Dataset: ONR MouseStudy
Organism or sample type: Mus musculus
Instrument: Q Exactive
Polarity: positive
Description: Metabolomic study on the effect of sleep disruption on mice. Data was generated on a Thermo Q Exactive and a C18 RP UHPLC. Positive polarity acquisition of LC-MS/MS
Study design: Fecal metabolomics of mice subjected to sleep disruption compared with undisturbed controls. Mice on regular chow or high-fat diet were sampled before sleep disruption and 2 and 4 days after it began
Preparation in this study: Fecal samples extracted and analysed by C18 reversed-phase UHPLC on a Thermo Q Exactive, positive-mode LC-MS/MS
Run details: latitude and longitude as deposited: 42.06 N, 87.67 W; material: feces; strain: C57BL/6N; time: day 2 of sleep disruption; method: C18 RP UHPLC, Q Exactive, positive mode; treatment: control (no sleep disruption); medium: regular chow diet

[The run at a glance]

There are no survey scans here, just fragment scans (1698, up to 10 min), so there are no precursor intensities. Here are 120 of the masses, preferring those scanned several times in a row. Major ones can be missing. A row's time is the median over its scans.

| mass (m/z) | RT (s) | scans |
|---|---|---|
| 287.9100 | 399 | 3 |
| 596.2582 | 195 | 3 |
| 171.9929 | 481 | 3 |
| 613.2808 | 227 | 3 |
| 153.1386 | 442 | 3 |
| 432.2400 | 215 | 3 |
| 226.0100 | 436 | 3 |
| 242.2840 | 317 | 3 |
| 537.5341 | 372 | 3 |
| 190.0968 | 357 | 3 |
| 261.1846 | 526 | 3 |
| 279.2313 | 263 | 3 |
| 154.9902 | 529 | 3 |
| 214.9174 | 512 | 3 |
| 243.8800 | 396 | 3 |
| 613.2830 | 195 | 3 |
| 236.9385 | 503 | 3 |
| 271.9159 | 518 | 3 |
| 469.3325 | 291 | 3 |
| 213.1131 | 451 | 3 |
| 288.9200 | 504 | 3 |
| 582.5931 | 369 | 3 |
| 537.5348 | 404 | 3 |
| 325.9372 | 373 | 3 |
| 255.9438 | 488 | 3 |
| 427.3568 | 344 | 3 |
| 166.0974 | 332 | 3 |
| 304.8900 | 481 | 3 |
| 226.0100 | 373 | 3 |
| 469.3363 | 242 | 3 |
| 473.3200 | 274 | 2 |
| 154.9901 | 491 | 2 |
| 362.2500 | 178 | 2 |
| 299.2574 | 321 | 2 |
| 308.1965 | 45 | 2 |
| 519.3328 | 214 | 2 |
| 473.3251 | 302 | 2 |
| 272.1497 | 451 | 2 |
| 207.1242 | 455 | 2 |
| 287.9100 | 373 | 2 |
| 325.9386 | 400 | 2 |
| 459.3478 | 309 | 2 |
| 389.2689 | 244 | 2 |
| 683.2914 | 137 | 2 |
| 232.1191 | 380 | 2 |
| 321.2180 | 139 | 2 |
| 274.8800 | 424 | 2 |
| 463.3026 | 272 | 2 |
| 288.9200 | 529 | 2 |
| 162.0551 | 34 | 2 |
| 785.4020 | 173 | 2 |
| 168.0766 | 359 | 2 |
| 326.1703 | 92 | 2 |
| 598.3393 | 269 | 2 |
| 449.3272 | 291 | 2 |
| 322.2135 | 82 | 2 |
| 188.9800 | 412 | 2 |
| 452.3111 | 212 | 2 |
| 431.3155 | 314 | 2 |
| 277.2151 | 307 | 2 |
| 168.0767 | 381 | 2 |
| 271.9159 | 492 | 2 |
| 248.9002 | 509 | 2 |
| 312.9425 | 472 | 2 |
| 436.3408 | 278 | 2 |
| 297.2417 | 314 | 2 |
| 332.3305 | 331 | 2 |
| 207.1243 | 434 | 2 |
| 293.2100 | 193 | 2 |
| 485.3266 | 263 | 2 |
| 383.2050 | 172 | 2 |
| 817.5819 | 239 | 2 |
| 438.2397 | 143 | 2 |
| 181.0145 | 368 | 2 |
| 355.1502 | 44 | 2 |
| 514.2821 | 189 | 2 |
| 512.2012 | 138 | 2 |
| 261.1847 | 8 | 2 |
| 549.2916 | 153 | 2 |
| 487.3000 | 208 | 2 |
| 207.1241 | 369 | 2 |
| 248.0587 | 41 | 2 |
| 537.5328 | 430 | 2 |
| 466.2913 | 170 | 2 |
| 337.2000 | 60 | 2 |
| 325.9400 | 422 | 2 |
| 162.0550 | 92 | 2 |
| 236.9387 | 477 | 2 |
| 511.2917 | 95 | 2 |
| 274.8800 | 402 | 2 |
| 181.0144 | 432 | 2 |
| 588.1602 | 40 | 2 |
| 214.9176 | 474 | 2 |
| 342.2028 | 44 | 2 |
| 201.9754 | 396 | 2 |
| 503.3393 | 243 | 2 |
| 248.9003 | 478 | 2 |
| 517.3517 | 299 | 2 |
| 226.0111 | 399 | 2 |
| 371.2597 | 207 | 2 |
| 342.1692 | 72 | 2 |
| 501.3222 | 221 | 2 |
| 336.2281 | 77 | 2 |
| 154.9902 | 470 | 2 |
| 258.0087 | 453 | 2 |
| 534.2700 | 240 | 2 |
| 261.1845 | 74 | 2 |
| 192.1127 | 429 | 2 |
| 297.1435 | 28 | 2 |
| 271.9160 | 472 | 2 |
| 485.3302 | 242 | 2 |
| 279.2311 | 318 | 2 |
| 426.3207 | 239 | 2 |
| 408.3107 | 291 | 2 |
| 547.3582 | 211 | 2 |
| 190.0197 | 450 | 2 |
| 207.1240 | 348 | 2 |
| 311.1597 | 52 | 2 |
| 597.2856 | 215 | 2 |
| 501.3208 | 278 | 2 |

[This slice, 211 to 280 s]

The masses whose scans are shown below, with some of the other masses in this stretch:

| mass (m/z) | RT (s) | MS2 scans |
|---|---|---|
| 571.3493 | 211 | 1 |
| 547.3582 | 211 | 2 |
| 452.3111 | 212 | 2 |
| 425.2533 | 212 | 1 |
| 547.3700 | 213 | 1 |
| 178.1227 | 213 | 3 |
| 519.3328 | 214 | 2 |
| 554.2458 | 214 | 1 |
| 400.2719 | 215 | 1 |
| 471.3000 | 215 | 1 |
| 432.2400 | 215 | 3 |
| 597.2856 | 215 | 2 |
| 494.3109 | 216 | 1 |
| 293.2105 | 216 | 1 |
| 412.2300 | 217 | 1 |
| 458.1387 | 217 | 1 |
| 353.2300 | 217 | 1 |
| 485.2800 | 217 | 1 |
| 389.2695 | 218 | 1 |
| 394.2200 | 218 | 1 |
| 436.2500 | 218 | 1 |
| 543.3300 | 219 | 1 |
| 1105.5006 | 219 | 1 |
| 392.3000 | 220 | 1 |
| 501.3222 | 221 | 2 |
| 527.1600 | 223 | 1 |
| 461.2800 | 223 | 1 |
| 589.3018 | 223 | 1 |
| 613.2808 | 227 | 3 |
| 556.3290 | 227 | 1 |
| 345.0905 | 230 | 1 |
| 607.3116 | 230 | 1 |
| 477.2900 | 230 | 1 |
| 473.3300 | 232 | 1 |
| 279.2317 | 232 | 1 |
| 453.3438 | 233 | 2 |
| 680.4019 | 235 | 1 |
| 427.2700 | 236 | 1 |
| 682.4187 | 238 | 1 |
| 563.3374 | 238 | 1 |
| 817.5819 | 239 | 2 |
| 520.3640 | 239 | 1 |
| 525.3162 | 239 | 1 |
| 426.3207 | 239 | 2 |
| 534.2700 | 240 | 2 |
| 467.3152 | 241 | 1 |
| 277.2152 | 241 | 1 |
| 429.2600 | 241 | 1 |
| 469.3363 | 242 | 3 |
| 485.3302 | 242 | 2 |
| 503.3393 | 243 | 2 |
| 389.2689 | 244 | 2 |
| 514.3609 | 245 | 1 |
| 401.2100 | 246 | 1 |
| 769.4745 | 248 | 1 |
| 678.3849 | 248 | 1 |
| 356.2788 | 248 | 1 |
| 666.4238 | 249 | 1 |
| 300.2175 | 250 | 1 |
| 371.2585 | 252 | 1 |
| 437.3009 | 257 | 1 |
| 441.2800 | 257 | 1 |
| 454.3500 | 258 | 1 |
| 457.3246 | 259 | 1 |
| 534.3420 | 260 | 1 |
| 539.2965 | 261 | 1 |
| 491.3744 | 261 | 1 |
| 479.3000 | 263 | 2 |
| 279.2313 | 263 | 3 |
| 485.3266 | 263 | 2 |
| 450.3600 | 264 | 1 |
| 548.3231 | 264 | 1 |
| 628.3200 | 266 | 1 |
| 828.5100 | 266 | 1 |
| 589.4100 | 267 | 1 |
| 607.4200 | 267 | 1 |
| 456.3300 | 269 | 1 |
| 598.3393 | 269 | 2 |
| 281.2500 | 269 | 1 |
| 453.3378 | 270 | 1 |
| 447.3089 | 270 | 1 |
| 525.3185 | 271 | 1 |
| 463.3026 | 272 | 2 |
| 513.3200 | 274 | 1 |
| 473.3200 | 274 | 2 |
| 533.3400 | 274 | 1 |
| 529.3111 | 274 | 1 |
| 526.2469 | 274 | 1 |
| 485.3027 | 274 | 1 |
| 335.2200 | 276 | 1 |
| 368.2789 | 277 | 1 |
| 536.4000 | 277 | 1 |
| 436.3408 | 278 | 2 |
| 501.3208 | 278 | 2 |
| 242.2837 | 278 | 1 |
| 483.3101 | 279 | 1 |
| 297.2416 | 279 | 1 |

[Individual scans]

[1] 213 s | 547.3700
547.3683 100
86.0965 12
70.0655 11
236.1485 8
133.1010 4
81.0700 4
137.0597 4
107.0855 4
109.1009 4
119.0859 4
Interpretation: Small ions: 133.1010 C10H13+, 119.0859 C9H11+, 109.1009 C8H13+, 107.0855 C8H11+, 86.0965 C5H12N+, 81.0700 C6H9+, 70.0655 C4H8N+.

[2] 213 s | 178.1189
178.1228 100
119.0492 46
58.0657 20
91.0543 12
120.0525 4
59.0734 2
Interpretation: Small ions: 58.0657 C3H8N+.

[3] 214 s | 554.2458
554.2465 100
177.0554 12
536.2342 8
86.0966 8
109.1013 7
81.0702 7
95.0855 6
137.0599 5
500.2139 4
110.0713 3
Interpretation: Mass differences fit H2O to 536.2342, 3 H2O to 500.2139. Small ions: 109.1013 C8H13+, 95.0855 C7H11+, 86.0966 C5H12N+, 81.0702 C6H9+.

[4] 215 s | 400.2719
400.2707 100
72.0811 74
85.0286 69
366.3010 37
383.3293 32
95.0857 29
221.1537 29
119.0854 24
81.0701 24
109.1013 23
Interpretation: A weak lead: CAR 14:2;O2, C21H37NO6, [M+H]+. (p = 0.91).
Peak assignments:
  72.0811: C4H10N+
  81.0701: C6H9+
  85.0286: C4H5O2+
  95.0857: C7H11+
  109.1013: C8H13+
  119.0854: C9H11+
  221.1537: C14H21O2+
  400.2707: C21H38NO6+ (precursor)

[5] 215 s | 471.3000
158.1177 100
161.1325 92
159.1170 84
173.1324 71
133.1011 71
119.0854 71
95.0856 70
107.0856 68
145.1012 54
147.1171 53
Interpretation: Small ions: 173.1324 C13H17+, 161.1325 C12H17+, 159.1170 C12H15+, 147.1171 C11H15+, 145.1012 C11H13+, 133.1011 C10H13+, 119.0854 C9H11+, 107.0856 C8H11+, 95.0856 C7H11+. Formula candidates: C31H39N2O2+ 0.16.

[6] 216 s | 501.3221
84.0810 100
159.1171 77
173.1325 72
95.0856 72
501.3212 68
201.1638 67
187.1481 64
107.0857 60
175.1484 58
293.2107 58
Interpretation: Small ions: 173.1325 C13H17+, 159.1171 C12H15+, 107.0857 C8H11+, 95.0856 C7H11+, 84.0810 C5H10N+.

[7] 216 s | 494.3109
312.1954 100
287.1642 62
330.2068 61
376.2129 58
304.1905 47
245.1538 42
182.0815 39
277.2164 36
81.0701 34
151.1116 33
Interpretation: Ion C27H44NO7+, likely [M+H]+ of C27H43NO7; structure open. (p = 0.72).
Peak assignments:
  81.0701: C6H9+
  151.1116: C10H15O+
  182.0815: C9H12NO3+
  245.1538: C16H21O2+
  277.2164: C18H29O2+
  287.1642: C18H23O3+
  304.1905: C18H26NO3+
  312.1954: C17H28O5+•
  330.2068: C20H28NO3+
  376.2129: C21H30NO5+

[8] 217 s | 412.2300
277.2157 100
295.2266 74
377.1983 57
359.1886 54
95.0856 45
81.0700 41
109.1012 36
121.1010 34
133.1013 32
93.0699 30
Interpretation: Small ions: 133.1013 C10H13+, 121.1010 C9H13+, 109.1012 C8H13+, 95.0856 C7H11+, 93.0699 C7H9+, 81.0700 C6H9+.

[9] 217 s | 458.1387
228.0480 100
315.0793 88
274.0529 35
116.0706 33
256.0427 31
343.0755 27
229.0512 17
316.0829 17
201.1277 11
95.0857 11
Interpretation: Small ions: 116.0706 C5H10NO2+, 95.0857 C7H11+. Formula candidates: C22H24N3O6S+ 0.19.

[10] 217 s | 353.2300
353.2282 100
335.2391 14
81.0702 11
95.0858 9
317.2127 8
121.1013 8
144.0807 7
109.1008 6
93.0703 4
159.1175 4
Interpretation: Small ions: 159.1175 C12H15+, 144.0807 C10H10N+, 121.1013 C9H13+, 109.1008 C8H13+, 95.0858 C7H11+, 93.0703 C7H9+, 81.0702 C6H9+.

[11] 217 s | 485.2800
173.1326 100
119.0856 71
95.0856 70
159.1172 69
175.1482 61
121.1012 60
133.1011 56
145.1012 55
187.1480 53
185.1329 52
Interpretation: Small ions: 173.1326 C13H17+, 159.1172 C12H15+, 145.1012 C11H13+, 133.1011 C10H13+, 121.1012 C9H13+, 119.0856 C9H11+, 95.0856 C7H11+. Formula candidates: C31H37N2O3+ 0.18.

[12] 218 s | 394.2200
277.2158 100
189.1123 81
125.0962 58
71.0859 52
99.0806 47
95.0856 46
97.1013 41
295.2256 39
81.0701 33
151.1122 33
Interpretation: Small ions: 151.1122 C10H15O+, 97.1013 C7H13+, 95.0856 C7H11+, 81.0701 C6H9+, 71.0859 C5H11+. Formula candidates: C21H32NO6+ 0.28.

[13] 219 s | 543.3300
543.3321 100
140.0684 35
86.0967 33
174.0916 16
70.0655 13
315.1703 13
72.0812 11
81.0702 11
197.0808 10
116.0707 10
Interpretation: Small ions: 116.0707 C5H10NO2+, 86.0967 C5H12N+, 81.0702 C6H9+, 72.0812 C4H10N+, 70.0655 C4H8N+.

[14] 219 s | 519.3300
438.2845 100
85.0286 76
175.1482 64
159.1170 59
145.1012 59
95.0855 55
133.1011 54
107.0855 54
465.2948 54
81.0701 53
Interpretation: Small ions: 159.1170 C12H15+, 145.1012 C11H13+, 133.1011 C10H13+, 107.0855 C8H11+, 95.0855 C7H11+, 85.0286 C4H5O2+, 81.0701 C6H9+. Formula candidates: C25H47N2O9+ 0.16.

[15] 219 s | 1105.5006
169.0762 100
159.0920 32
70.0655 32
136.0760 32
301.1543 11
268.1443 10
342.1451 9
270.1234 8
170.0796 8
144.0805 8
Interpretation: Small ions: 144.0805 C10H10N+, 70.0655 C4H8N+.

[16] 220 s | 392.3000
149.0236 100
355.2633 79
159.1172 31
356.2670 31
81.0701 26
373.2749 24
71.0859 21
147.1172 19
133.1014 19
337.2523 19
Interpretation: Best ion formula, uncertain: C20H42NO6+. This ion alone may not settle the call. (p = 0.53).
Peak assignments:
  71.0859: C5H11+
  81.0701: C6H9+
  133.1014: C10H13+
  147.1172: C11H15+
  159.1172: C12H15+

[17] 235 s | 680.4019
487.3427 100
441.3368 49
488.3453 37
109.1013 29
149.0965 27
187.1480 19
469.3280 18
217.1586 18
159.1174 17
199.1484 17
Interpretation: Ion C36H58NO11+, likely [M+NH4]+ of C36H54O11; structure open. (p = 0.98).
Peak assignments:
  109.1013: C8H13+
  149.0965: C10H13O+
  159.1174: C12H15+
  187.1480: C14H19+
  199.1484: C15H19+
  217.1586: C15H21O+
  441.3368: C29H45O3+
  487.3427: C30H47O5+

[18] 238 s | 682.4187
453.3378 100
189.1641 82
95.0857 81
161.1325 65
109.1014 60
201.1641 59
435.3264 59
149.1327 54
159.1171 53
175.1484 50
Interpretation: Ion formula C36H60NO11+; adduct and structure open. (p = 1.00).
Peak assignments:
  95.0857: C7H11+
  109.1014: C8H13+
  149.1327: C11H17+
  159.1171: C12H15+
  161.1325: C12H17+
  175.1484: C13H19+
  189.1641: C14H21+
  201.1641: C15H21+
  453.3378: C30H45O3+

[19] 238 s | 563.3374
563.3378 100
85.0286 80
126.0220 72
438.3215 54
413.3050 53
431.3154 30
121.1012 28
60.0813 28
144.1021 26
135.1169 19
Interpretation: Ion C27H51N2O8S+, likely [M+H]+ of C27H50N2O8S; structure open. (p = 0.94).
Possible structures for C27H50N2O8S [M+H]+ (probability):
  C[N+](C)(C)CC(CC(=O)[O-])OC(=O)CCCCCCCC=CCCCCCCCC(=O)NCCS(=O)(=O)O (in silico): 0.19
  not listed: 0.81
Peak assignments:
  60.0813: C3H10N+
  85.0286: C4H5O2+
  121.1012: C9H13+
  126.0220: C2H8NO3S+
  135.1169: C10H15+
  144.1021: C7H14NO2+
  438.3215: C25H44NO5+
  563.3378: C27H51N2O8S+ (precursor)

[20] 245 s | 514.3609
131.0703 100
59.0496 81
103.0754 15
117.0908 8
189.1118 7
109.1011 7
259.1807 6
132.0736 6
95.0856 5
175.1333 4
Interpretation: Ion C24H52NO10+, likely [M+NH4]+ of C24H48O10; structure open. (p = 0.95).
Possible structures for C24H48O10 [M+NH4]+ (probability):
  CC(O)COC(C)COC(C)COC(C)COC(C)COC(C)COC(C)COC(C)C(=O)O (in silico): 0.16
  CC(O)COC(C)COC(C)COC(C)C(=O)OC(C)COC(C)COC(C)COC(C)CO: 0.08
  CC(O)COC(C)COC(C)COC(C)COC(C)COC(C)COC(C)COCCC(=O)O: 0.04
  not listed: 0.72
Peak assignments:
  59.0496: C3H7O+
  95.0856: C7H11+
  103.0754: C5H11O2+
  109.1011: C8H13+
  117.0908: C6H13O2+
  131.0703: C6H11O3+
  175.1333: C9H19O3+
  189.1118: C9H17O4+

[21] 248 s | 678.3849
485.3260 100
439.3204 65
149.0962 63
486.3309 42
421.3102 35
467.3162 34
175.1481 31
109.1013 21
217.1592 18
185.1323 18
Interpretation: Ion formula C36H56NO11+; adduct and structure open. (p = 0.96).
Peak assignments:
  109.1013: C8H13+
  149.0962: C10H13O+
  175.1481: C13H19+
  185.1323: C14H17+
  217.1592: C15H21O+
  421.3102: C29H41O2+
  439.3204: C29H43O3+
  467.3162: C30H43O4+
  485.3260: C30H45O5+

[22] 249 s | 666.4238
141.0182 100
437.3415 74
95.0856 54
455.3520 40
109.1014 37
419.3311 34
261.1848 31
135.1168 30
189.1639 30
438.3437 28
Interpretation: Ion formula C36H60NO10+; adduct and structure open. (p = 0.99). Likely class: Prenol lipids.
Peak assignments:
  95.0856: C7H11+
  109.1014: C8H13+
  135.1168: C10H15+
  141.0182: C6H5O4+
  189.1639: C14H21+
  261.1848: C17H25O2+
  437.3415: C30H45O2+
  455.3520: C30H47O3+

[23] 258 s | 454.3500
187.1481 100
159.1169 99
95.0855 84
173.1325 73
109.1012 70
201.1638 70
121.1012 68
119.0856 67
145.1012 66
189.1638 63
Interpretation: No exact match. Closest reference: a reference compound, CCC1C(O)C2C(CC(O)C3(C)C(C(C)CC(C)C(=O)O)CCC23)C2(C)CCC(O)CC12 ([M+NH4]+ 468.3684), shifted by -14.0157 (-CH2). Formula C26H44O5, [M+NH4]+. The formula is firmer than the structure.
Peak assignments:
  95.0855: C7H11+
  109.1012: C8H13+
  119.0856: C9H11+
  121.1012: C9H13+
  145.1012: C11H13+
  159.1169: C12H15+
  173.1325: C13H17+
  187.1481: C14H19+
  189.1638: C14H21+
  201.1638: C15H21+

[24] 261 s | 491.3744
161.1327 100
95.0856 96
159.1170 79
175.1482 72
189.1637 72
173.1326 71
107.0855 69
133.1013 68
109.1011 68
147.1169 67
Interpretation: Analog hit: Panaxatriol | CC1(C)CCCC(C)(C2CCC3(C)C2C(O)CC2C4(C)CCC(O)C(C)(C)C4C(O)CC23C)O1 | [M+H-H2O]+ | delta +31.9898 | +O2. Ion formula C30H51O5+. The scaffold is a hypothesis.
Peak assignments:
  95.0856: C7H11+
  107.0855: C8H11+
  109.1011: C8H13+
  133.1013: C10H13+
  147.1169: C11H15+
  159.1170: C12H15+
  161.1327: C12H17+
  173.1326: C13H17+
  175.1482: C13H19+
  189.1637: C14H21+

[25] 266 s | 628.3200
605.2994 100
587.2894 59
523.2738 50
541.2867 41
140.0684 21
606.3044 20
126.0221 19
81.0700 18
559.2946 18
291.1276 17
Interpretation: Small ions: 81.0700 C6H9+.

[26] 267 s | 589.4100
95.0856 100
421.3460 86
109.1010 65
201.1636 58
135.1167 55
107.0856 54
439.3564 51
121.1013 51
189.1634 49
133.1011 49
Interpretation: Ion formula C35H57O7+; adduct and structure open. (p = 1.00). Likely class: Prenol lipids.
Peak assignments:
  95.0856: C7H11+
  107.0856: C8H11+
  109.1010: C8H13+
  121.1013: C9H13+
  133.1011: C10H13+
  135.1167: C10H15+
  189.1634: C14H21+
  201.1636: C15H21+
  421.3460: C30H45O+
  439.3564: C30H47O2+

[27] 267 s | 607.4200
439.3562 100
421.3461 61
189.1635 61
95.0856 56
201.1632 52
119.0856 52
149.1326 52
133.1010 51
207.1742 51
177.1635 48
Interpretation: Ion C35H59O8+, likely [M+H]+ of C35H58O8; structure open. (p = 0.96). Likely class: Prenol lipids.
Possible structures for C35H58O8 [M+H]+ (probability):
  CC1(C)CC2C3=CCC4C5(C)CCC(O)C(C)(CO)C5CCC4(C)C3(C)CCC2(C)C(OC2OCC(O)C(O)C2O)C1O: 0.13
  CC1(C)CC2C3=CCC4C5(C)CCC(O)C(C)(CO)C5CCC4(C)C3(C)CCC2(C)C(O)C1OC1OCC(O)C(O)C1O: 0.05
  not listed: 0.82
Peak assignments:
  95.0856: C7H11+
  119.0856: C9H11+
  133.1010: C10H13+
  149.1326: C11H17+
  177.1635: C13H21+
  189.1635: C14H21+
  201.1632: C15H21+
  207.1742: C14H23O+
  439.3562: C30H47O2+

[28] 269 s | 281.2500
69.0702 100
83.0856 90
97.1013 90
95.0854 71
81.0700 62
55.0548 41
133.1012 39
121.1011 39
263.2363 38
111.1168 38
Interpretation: Small ions: 81.0700 C6H9+, 69.0702 C5H9+, 55.0548 C4H7+.

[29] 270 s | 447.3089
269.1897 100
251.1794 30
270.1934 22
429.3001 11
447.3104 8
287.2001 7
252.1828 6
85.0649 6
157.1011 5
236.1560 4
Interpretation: Ion C27H43O5+, likely [M+H]+ of C27H42O5; structure open. (p = 0.85). Likely class: Steroids and steroid derivatives.
Peak assignments:
  85.0649: C5H9O+
  157.1011: C12H13+
  269.1897: C19H25O+
  287.2001: C19H27O2+
  429.3001: C27H41O4+
  447.3104: C27H43O5+ (precursor)

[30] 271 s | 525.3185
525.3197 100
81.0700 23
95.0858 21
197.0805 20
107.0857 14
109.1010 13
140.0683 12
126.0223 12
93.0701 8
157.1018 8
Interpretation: Small ions: 157.1018 C12H13+, 109.1010 C8H13+, 107.0857 C8H11+, 95.0858 C7H11+, 93.0701 C7H9+, 81.0700 C6H9+. Formula candidates: C27H45N2O8+ 0.08.

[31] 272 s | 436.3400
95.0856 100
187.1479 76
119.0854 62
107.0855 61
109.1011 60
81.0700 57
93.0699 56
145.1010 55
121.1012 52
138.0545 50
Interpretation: Ion formula C26H46NO4+; adduct and structure open. This scan alone may not settle the call. (p = 0.95).
Peak assignments:
  81.0700: C6H9+
  93.0699: C7H9+
  95.0856: C7H11+
  107.0855: C8H11+
  109.1011: C8H13+
  119.0854: C9H11+
  121.1012: C9H13+
  145.1010: C11H13+
  187.1479: C14H19+

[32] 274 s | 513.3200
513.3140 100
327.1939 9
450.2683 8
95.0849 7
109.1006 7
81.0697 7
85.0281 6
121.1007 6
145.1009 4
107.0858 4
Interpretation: Small ions: 145.1009 C11H13+, 121.1007 C9H13+, 109.1006 C8H13+, 107.0858 C8H11+, 95.0849 C7H11+, 85.0281 C4H5O2+, 81.0697 C6H9+.

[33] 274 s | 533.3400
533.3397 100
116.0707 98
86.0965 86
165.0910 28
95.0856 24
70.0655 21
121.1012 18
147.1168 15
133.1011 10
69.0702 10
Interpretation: Small ions: 147.1168 C11H15+, 133.1011 C10H13+, 121.1012 C9H13+, 116.0707 C5H10NO2+, 95.0856 C7H11+, 86.0965 C5H12N+, 70.0655 C4H8N+, 69.0702 C5H9+. Formula candidates: C30H49N2O4S+ 0.25.

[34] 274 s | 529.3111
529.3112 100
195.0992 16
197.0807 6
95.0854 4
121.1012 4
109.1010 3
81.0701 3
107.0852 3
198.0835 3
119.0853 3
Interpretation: Small ions: 121.1012 C9H13+, 119.0853 C9H11+, 109.1010 C8H13+, 107.0852 C8H11+, 95.0854 C7H11+, 81.0701 C6H9+.

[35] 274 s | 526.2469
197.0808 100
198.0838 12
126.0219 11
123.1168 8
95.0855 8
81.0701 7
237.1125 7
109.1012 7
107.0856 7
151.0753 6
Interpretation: Best ion formula, uncertain: C26H40NO8S+. This scan alone may not settle the call. (p = 0.71).
Possible structures for C26H39NO8S [M+H]+ (probability):
  COc1c(O)c(C)c(CC=C(C)CCC=C(C)CCC=C(C)C(=O)NCCS(=O)(=O)O)c(O)c1OC (in silico): 0.10
  not listed: 0.90
Peak assignments:
  81.0701: C6H9+
  95.0855: C7H11+
  107.0856: C8H11+
  109.1012: C8H13+
  123.1168: C9H15+
  126.0219: C2H8NO3S+
  151.0753: C9H11O2+
  197.0808: C10H13O4+
  237.1125: C13H17O4+

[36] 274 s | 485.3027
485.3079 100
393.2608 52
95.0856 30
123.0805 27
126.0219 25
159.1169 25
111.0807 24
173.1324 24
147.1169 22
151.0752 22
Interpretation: Small ions: 173.1324 C13H17+, 159.1169 C12H15+, 147.1169 C11H15+, 95.0856 C7H11+.

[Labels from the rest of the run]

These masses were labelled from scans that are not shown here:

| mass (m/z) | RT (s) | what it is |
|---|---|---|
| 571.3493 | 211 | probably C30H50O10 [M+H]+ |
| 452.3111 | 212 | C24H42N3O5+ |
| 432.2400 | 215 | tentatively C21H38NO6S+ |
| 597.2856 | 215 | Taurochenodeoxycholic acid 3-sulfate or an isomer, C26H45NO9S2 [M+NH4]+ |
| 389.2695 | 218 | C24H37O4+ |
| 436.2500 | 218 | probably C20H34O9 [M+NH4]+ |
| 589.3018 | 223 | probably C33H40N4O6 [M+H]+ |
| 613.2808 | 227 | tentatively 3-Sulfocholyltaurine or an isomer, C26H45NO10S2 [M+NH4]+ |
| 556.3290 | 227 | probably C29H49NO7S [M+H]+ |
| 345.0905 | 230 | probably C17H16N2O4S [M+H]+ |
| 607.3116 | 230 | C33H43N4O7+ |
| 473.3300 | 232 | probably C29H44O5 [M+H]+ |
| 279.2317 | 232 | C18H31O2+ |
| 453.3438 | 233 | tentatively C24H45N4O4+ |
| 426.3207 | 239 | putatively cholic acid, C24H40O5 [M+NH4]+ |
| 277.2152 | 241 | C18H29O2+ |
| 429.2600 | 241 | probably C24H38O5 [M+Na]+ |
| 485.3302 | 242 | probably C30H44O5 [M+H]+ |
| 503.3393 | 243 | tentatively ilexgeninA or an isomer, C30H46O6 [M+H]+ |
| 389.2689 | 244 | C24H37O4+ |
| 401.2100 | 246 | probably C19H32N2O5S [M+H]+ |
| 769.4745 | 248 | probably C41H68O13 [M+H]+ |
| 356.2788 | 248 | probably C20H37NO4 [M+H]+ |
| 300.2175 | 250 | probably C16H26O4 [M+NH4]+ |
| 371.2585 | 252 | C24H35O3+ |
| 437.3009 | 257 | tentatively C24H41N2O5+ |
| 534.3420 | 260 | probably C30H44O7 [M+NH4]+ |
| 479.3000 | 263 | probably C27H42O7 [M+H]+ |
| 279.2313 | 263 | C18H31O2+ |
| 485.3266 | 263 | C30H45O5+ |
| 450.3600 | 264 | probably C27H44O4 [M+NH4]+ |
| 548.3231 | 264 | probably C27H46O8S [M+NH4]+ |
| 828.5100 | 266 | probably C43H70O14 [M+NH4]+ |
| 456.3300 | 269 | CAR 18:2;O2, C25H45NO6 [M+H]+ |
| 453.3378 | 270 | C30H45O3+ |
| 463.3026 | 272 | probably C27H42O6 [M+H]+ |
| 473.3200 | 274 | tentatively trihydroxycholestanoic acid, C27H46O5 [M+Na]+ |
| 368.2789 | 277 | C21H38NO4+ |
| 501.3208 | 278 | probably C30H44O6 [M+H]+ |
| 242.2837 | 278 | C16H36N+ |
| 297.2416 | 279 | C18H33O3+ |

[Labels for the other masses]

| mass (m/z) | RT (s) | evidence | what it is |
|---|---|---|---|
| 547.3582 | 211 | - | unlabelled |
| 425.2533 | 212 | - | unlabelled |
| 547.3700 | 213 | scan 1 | unlabelled |
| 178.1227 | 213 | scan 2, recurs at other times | unlabelled (perhaps background, or a peak's tail) |
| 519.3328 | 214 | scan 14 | unlabelled |
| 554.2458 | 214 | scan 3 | unlabelled |
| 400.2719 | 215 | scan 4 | tentatively CAR 14:2;O2, C21H37NO6 [M+H]+ |
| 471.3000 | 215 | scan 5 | unlabelled |
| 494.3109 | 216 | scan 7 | probably C27H43NO7 [M+H]+ |
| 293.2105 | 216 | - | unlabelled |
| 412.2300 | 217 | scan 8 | unlabelled |
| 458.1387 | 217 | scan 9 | unlabelled |
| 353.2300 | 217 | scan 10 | unlabelled |
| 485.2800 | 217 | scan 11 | unlabelled |
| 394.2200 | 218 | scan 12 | unlabelled |
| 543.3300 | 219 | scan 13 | unlabelled |
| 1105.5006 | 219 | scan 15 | unlabelled |
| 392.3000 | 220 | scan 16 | tentatively C20H42NO6+ |
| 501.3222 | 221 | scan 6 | unlabelled |
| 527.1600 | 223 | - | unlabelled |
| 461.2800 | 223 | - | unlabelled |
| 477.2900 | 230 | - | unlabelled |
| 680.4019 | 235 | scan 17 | probably C36H54O11 [M+NH4]+ |
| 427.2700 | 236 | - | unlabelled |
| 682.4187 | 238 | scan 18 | C36H60NO11+ |
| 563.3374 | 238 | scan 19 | probably C27H50N2O8S [M+H]+ |
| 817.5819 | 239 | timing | probably [2M+H]+ of the molecule that gives 426.3207 (putatively cholic acid) |
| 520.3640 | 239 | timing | probably [M+NH4]+ of the molecule that gives 503.3393 (tentatively ilexgeninA or an isomer) |
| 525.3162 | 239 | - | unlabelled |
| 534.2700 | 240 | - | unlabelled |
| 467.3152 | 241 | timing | probably [M+H-2H2O]+ of the molecule that gives 503.3393 (tentatively ilexgeninA or an isomer) |
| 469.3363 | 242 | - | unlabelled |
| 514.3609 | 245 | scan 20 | probably C24H48O10 [M+NH4]+ |
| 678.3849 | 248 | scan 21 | C36H56NO11+ |
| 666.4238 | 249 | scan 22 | C36H60NO10+ |
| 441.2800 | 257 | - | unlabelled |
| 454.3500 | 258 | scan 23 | probably C26H44O5 [M+NH4]+ |
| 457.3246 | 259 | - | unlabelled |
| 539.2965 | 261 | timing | probably [M+Na]+ of the molecule that gives 534.3420 (C30H44O7) |
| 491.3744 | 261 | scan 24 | C30H51O5+ |
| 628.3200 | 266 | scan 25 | unlabelled |
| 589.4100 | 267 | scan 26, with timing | probably [M+H-H2O]+ of the molecule that gives 607.4200 (C35H58O8) |
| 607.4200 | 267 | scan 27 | probably C35H58O8 [M+H]+ |
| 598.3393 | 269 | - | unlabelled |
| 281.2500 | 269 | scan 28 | unlabelled |
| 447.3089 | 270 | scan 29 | probably C27H42O5 [M+H]+ |
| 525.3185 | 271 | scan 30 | unlabelled |
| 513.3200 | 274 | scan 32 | unlabelled |
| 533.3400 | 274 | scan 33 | unlabelled |
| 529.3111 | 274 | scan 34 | unlabelled |
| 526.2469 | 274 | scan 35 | tentatively C26H40NO8S+ |
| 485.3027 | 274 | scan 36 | unlabelled |
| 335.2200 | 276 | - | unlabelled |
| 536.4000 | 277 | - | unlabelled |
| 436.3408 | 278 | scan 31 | probably C26H46NO4+ |
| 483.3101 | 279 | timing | probably [M+H-H2O]+ of the molecule that gives 501.3208 (C30H44O6) |

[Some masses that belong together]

- At 239 s, 2 masses probably come from one molecule, putatively cholic acid (C24H40O5): 426.3207 [M+NH4]+ and 817.5819 [2M+H]+.
- At 243 s, 3 masses probably come from one molecule, tentatively ilexgeninA or an isomer (C30H46O6): 503.3393 [M+H]+, 520.3640 [M+NH4]+ and 467.3152 [M+H-2H2O]+.
- At 260 s, 2 masses probably come from one molecule, C30H44O7: 534.3420 [M+NH4]+ and 539.2965 [M+Na]+.
- At 267 s, 2 masses probably come from one molecule, C35H58O8: 607.4200 [M+H]+ and 589.4100 [M+H-H2O]+.
- At 278 s, 2 masses probably come from one molecule, C30H44O6: 501.3208 [M+H]+ and 483.3101 [M+H-H2O]+.